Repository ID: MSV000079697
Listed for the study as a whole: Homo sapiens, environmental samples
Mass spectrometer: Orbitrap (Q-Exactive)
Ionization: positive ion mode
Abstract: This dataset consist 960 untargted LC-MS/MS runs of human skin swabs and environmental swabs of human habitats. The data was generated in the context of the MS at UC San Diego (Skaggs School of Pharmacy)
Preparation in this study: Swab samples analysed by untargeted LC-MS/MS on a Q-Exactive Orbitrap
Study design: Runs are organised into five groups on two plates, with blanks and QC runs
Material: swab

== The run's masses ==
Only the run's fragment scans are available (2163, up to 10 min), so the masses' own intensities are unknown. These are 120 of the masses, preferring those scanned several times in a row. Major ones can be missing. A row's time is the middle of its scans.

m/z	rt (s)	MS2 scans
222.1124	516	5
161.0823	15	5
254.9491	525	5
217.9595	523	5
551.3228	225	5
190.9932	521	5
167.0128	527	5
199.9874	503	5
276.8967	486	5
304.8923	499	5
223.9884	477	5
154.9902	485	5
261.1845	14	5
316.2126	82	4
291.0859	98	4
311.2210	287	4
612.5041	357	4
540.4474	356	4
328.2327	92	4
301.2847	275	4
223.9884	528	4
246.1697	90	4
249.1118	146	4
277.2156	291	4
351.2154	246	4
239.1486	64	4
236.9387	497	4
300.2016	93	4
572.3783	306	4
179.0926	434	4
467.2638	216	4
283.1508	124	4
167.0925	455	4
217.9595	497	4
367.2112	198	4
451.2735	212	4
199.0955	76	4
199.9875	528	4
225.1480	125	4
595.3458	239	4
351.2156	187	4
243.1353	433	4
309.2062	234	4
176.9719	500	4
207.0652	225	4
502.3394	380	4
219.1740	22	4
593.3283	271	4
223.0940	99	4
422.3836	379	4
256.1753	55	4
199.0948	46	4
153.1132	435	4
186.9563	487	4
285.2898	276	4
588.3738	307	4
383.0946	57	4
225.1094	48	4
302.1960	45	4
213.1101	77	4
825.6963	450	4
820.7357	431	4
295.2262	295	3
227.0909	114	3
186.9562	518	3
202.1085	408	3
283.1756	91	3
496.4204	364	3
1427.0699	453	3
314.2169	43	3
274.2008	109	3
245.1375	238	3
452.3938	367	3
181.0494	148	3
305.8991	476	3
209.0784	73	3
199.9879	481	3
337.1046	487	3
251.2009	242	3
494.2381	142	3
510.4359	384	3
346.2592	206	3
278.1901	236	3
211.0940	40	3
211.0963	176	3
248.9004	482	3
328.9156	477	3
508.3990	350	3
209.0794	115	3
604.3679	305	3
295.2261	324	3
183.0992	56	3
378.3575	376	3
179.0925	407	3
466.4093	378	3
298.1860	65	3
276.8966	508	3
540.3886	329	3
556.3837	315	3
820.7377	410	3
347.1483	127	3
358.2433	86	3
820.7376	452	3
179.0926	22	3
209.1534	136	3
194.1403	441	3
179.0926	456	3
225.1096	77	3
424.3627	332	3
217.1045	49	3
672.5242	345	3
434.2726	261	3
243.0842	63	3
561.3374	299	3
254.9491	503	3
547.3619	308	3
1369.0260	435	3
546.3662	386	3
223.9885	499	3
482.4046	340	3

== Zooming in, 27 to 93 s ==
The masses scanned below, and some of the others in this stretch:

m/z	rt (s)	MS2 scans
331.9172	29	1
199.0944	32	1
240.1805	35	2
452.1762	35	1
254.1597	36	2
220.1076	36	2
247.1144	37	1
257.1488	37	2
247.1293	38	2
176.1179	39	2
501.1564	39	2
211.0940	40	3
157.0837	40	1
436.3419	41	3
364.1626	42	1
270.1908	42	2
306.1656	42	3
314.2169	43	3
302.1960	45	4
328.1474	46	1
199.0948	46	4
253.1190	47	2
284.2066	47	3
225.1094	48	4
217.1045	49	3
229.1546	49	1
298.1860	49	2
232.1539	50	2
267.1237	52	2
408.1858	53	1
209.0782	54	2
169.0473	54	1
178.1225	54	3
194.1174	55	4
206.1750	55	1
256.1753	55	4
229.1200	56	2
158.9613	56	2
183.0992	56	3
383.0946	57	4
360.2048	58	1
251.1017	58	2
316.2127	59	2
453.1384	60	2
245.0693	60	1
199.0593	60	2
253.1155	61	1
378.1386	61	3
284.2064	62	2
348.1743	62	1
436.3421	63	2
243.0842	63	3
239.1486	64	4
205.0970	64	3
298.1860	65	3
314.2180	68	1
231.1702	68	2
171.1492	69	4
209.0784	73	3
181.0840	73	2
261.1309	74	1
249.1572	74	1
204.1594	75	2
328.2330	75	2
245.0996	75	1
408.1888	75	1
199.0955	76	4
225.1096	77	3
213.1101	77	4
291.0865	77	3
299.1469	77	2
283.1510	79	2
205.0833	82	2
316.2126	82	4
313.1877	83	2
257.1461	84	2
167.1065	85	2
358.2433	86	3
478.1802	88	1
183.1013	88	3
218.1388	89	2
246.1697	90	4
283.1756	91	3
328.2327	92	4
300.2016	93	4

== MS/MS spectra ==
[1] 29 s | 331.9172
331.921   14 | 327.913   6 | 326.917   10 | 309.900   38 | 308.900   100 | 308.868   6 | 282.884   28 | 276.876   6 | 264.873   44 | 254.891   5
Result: Reads as inorganic or metal-containing ion. Confidence 0.80.

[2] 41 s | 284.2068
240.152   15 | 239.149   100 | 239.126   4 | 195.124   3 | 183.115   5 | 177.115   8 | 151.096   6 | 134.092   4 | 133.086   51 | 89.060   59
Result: [M+NH4]+ of C12H26O6; best candidate, uncertain: 3,6,9,12,15-Pentaoxaheptadecan-1-ol, CCOCCOCCOCCOCCOCCO. Confidence 0.54. Class: Organooxygen compounds.
Candidates for C12H26O6 [M+NH4]+, with the chance of each:
- 3,6,9,12,15-Pentaoxaheptadecan-1-ol, CCOCCOCCOCCOCCOCCO (54%)
- something else (46%)
Assigned peaks:
- 239.149 C10H23O6+ (loss of C2H7N)
- 151.096 C6H15O4+ (loss of C6H15NO2)
- 133.086 C6H13O3+
- 89.060 C4H9O2+

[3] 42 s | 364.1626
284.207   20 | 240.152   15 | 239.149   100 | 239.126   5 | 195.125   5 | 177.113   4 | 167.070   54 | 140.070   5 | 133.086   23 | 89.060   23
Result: Precursor loses SO3 to 284.207. Small ions: 133.086 C6H13O3+, 89.060 C4H9O2+.

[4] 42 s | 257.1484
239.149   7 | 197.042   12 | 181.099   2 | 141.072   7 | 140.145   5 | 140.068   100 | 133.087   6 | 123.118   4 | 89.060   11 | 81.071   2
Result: Tentative composition C12H21N2O4+. This scan alone may not settle the call. Some main peaks are unassigned, so the spectrum may be mixed.

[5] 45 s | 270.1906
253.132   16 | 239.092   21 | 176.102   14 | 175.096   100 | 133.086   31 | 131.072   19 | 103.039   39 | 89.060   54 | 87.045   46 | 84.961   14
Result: C11H28NO6+; most likely C11H24O6 as [M+NH4]+. No structure assigned. This scan alone may not settle the call. Confidence 0.74.
Assigned peaks:
- 175.096 C8H15O4+
- 133.086 C6H13O3+
- 103.039 C4H7O3+
- 89.060 C4H9O2+
- 87.045 C4H7O2+

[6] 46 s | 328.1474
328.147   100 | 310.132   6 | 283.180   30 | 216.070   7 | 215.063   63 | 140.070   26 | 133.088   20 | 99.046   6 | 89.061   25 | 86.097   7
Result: C12H23N3NaO6+; most likely C12H23N3O6 as [M+Na]+. No structure assigned. This scan alone may not settle the call. Confidence 0.72.
Assigned peaks:
- 328.147 C12H23N3NaO6+ (precursor)
- 215.063 C6H12N2NaO5+ (loss of C6H11NO)
- 89.061 C4H9O2+
- 86.097 C5H12N+

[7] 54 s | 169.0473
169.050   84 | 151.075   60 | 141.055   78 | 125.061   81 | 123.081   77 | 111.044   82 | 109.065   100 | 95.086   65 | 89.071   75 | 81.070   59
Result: Small ions: 89.071 C3H9N2O+.

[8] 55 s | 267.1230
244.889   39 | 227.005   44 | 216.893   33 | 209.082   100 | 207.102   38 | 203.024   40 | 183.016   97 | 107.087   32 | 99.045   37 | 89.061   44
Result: Precursor loses C2H4O2 to 207.102.

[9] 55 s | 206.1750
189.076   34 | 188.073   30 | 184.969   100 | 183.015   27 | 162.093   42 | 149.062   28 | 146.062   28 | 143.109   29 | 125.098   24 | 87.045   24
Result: Tentative composition C10H24NO3+. This scan alone may not settle the call. Some main peaks are unassigned, so the spectrum may be mixed.

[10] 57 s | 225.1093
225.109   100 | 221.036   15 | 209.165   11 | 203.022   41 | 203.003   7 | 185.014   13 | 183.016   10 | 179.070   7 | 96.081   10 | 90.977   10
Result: Tentative composition C10H18NaO4+.

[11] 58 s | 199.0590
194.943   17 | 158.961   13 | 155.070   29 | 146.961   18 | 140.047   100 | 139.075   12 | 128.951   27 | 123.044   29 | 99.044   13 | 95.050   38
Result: C9H11O5+; most likely C9H10O5 as [M+H]+. No structure assigned. This scan alone may not settle the call. Confidence 0.80.
Assigned peaks:
- 155.070 C8H11O3+ (loss of CO2)
- 140.047 C7H8O3+•
- 123.044 C7H7O2+ (loss of C2H4O3)
- 99.044 C5H7O2+ (loss of C4H4O3)
- 95.050 C6H7O+ (loss of C3H4O4)

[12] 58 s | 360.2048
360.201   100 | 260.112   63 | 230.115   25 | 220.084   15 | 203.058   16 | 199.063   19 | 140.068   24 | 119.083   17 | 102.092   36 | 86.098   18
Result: Small ions: 102.092 C5H12NO+.

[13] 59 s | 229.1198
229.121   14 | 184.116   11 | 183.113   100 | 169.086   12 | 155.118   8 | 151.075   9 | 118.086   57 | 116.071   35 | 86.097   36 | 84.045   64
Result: Small ions: 155.118 C8H15N2O+, 118.086 C5H12NO2+, 116.071 C5H10NO2+, 86.097 C5H12N+, 84.045 C4H6NO+.

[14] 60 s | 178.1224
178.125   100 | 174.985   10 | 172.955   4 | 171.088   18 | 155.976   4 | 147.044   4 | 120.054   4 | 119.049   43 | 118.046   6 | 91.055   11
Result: Precursor loses C3H9N to 119.049. Small ions: 91.055 C7H7+.

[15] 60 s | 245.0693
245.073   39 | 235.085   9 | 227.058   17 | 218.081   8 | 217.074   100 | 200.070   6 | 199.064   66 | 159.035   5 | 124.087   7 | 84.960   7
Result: Reads as metal adduct ion. Confidence 0.85.

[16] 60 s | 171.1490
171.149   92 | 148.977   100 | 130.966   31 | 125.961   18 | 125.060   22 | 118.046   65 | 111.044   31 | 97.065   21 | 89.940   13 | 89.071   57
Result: Tentative composition C9H19N2O+. This scan alone may not settle the call. Some main peaks are unassigned, so the spectrum may be mixed.

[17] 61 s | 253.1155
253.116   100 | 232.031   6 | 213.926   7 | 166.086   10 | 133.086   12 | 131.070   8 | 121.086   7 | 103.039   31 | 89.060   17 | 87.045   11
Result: Small ions: 133.086 C6H13O3+, 121.086 C5H13O3+, 103.039 C4H7O3+, 89.060 C4H9O2+, 87.045 C4H7O2+.

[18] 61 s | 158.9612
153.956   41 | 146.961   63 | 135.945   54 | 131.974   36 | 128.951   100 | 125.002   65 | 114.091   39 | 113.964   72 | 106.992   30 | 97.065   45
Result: Reads as inorganic or metal-containing ion. Confidence 0.80.

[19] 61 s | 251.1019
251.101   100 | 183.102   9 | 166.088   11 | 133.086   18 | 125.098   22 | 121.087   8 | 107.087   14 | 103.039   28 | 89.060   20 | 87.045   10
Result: Small ions: 133.086 C6H13O3+, 103.039 C4H7O3+, 89.060 C4H9O2+.

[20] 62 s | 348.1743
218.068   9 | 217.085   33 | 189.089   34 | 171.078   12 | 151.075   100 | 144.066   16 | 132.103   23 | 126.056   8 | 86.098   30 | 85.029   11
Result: Small ions: 144.066 C6H10NO3+.

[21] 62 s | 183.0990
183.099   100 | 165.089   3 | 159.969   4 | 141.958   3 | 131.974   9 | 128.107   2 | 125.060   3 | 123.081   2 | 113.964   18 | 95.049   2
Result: Ion formula C6H11N6O+; adduct and structure open.

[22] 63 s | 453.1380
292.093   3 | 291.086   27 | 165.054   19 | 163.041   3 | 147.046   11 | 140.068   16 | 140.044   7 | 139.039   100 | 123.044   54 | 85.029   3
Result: Tentatively Catechin 7-O-glucopyranoside, OCC1OC(Oc2cc(O)c3c(c2)OC(c2ccc(O)c(O)c2)C(O)C3)C(O)C(O)C1O or a related isomer (C21H24O11, [M+H]+). Confidence 0.50.
Assigned peaks:
- 291.086 C15H15O6+ (loss of C6H10O5)
- 165.054 C9H9O3+
- 139.039 C7H7O3+
- 123.044 C7H7O2+

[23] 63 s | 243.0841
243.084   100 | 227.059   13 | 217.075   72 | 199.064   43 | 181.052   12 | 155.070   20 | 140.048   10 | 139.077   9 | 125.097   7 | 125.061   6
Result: Ion formula C9H16NaO6+; adduct and structure open. Another ion of the same compound would help confirm this. Some main peaks are unassigned, so the spectrum may be mixed.

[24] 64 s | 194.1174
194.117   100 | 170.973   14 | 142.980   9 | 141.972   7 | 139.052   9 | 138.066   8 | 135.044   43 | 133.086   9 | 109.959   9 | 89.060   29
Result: Ion formula C11H16NO2+; adduct and structure open.

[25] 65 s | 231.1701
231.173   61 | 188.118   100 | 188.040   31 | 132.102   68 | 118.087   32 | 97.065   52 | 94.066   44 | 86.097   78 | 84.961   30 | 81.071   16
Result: Tentative composition C11H23N2O3+.

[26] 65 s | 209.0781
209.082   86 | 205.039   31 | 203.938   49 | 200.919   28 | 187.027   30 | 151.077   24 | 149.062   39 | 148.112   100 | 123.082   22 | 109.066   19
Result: No confident match or formula.

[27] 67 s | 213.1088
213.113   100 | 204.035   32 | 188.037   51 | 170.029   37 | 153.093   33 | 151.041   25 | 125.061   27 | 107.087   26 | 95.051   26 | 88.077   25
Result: Unassigned.

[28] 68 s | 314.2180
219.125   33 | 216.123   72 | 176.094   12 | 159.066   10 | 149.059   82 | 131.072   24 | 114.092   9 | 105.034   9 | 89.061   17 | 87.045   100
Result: Tentative composition C13H32NO7+. This scan alone may not settle the call. Confidence 0.63.
Assigned peaks:
- 216.123 C10H18NO4+
- 159.066 C7H11O4+
- 149.059 C9H9O2+
- 105.034 C7H5O+
- 89.061 C4H9O2+
- 87.045 C4H7O2+

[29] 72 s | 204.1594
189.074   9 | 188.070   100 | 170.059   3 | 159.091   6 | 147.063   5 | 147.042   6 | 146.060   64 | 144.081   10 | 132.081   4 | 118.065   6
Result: Tentative composition C10H22NO3+. This scan alone may not settle the call. Some main peaks are unassigned, so the spectrum may be mixed.

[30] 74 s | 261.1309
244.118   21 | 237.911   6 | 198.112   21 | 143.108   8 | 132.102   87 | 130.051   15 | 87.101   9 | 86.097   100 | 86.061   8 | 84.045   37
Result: Small ions: 132.102 C6H14NO2+, 86.097 C5H12N+, 84.045 C4H6NO+.

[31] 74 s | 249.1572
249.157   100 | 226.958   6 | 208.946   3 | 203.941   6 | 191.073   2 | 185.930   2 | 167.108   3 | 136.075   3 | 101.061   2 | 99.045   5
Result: Ion formula C12H22N2NaO2+; adduct and structure open. This scan alone may not settle the call.

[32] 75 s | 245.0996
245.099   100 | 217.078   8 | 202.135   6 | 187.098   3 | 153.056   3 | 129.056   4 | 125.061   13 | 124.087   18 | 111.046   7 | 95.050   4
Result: Small ions: 124.087 C6H10N3+.

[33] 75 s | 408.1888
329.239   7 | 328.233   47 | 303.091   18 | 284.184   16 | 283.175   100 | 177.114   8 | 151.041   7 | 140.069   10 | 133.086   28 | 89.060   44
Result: Precursor loses SO3 to 328.233. Small ions: 133.086 C6H13O3+, 89.060 C4H9O2+.

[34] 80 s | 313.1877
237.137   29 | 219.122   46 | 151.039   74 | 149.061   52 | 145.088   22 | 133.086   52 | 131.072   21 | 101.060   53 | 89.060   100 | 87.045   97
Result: Small ions: 101.060 C5H9O2+, 89.060 C4H9O2+, 87.045 C4H7O2+.

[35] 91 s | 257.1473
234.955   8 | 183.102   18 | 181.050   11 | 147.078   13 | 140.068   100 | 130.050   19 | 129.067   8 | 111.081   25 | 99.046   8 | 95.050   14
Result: Ion formula C10H22N2NaO4+; adduct and structure open. This scan alone may not settle the call. Confidence 0.93.
Assigned peaks:
- 183.102 C10H15O3+
- 140.068 C5H11NNaO2+ (loss of C5H11NO2)
- 130.050 C5H8NO3+
- 111.081 C7H11O+
- 95.050 C6H7O+

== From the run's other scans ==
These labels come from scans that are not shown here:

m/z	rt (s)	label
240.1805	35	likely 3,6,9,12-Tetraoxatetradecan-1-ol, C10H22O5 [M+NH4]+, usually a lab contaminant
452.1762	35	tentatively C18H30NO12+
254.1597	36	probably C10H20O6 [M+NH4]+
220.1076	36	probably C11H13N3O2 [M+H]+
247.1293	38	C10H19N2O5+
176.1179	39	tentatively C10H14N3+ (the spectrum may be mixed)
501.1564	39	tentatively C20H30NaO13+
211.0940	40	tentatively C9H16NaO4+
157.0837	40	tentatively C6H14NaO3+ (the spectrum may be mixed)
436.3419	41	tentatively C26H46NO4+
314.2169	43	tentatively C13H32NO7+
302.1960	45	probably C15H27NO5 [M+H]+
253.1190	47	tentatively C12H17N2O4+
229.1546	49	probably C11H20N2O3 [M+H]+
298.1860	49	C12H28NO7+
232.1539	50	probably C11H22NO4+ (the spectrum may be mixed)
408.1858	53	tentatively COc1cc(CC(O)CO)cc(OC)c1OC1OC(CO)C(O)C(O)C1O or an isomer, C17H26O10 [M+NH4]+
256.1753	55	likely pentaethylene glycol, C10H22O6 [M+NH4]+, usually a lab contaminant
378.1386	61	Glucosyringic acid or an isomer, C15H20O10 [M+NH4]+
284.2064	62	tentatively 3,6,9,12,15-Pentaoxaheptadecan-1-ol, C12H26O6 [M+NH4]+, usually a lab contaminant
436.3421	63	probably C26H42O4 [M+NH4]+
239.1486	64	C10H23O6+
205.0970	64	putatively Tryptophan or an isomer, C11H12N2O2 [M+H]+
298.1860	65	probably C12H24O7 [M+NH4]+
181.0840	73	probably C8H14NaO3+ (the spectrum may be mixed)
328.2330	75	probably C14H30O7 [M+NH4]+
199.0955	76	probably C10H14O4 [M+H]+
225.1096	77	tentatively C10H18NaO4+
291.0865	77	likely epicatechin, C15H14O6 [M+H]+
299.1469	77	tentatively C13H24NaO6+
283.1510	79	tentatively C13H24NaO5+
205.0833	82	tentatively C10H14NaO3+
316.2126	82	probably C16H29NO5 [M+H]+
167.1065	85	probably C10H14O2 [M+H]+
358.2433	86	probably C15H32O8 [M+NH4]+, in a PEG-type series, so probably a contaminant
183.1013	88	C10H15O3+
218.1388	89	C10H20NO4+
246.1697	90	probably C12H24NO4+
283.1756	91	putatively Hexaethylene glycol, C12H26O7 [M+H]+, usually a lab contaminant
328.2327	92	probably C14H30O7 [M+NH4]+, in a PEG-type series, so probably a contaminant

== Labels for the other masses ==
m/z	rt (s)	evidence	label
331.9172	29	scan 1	probably an inorganic or metal-containing ion
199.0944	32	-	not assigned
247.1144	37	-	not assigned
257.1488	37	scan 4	tentatively C12H21N2O4+ (the spectrum may be mixed)
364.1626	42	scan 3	not assigned
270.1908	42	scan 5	probably C11H24O6 [M+NH4]+
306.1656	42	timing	probably [M+H]+ of the molecule that gives 328.1474 (C12H23N3O6)
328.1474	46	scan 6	probably C12H23N3O6 [M+Na]+
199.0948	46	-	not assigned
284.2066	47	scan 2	tentatively 3,6,9,12,15-Pentaoxaheptadecan-1-ol, C12H26O6 [M+NH4]+, usually a lab contaminant
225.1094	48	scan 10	tentatively C10H18NaO4+
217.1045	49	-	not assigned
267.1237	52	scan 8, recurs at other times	not assigned (perhaps background, or a peak's tail)
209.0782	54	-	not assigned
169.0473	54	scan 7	not assigned
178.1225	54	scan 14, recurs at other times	not assigned (perhaps background, or a peak's tail)
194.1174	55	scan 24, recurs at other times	probably C11H16NO2+ (perhaps background, or a peak's tail)
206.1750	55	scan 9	tentatively C10H24NO3+ (the spectrum may be mixed)
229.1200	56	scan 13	not assigned
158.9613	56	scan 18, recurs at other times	probably an inorganic or metal-containing ion (perhaps background, or a peak's tail)
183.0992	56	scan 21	probably C6H11N6O+
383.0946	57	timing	probably [M+Na]+ of the molecule that gives 378.1386 (Glucosyringic acid or an isomer)
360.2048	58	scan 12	not assigned
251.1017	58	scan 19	not assigned
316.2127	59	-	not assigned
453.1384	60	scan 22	tentatively Catechin 7-O-glucopyranoside or an isomer, C21H24O11 [M+H]+
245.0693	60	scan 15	probably a metal adduct ion
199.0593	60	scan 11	probably C9H10O5 [M+H]+
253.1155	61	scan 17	not assigned
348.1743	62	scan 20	not assigned
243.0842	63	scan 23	probably C9H16NaO6+ (the spectrum may be mixed)
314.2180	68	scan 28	tentatively C13H32NO7+, in a PEG-type series, so probably a contaminant
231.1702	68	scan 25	tentatively C11H23N2O3+
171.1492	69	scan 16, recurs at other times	tentatively C9H19N2O+ (the spectrum may be mixed) (perhaps background, or a peak's tail)
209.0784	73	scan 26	not assigned
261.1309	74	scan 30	not assigned
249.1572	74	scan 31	probably C12H22N2NaO2+
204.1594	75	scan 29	tentatively C10H22NO3+ (the spectrum may be mixed)
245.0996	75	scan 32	not assigned
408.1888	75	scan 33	not assigned
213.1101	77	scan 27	not assigned
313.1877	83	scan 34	not assigned
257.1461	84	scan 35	probably C10H22N2NaO4+
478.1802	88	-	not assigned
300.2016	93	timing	probably [M+NH4]+ of the molecule that gives 283.1756 (putatively Hexaethylene glycol), usually a lab contaminant

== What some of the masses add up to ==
- At 46 s, 2 masses probably come from one molecule, C12H23N3O6: 328.1474 [M+Na]+ and 306.1656 [M+H]+.
- At 61 s, 2 masses probably come from one molecule, Glucosyringic acid or an isomer (C15H20O10): 378.1386 [M+NH4]+ and 383.0946 [M+Na]+.
- At 91 s, 2 masses probably come from one molecule, putatively Hexaethylene glycol (C12H26O7), usually a lab contaminant: 283.1756 [M+H]+ and 300.2016 [M+NH4]+.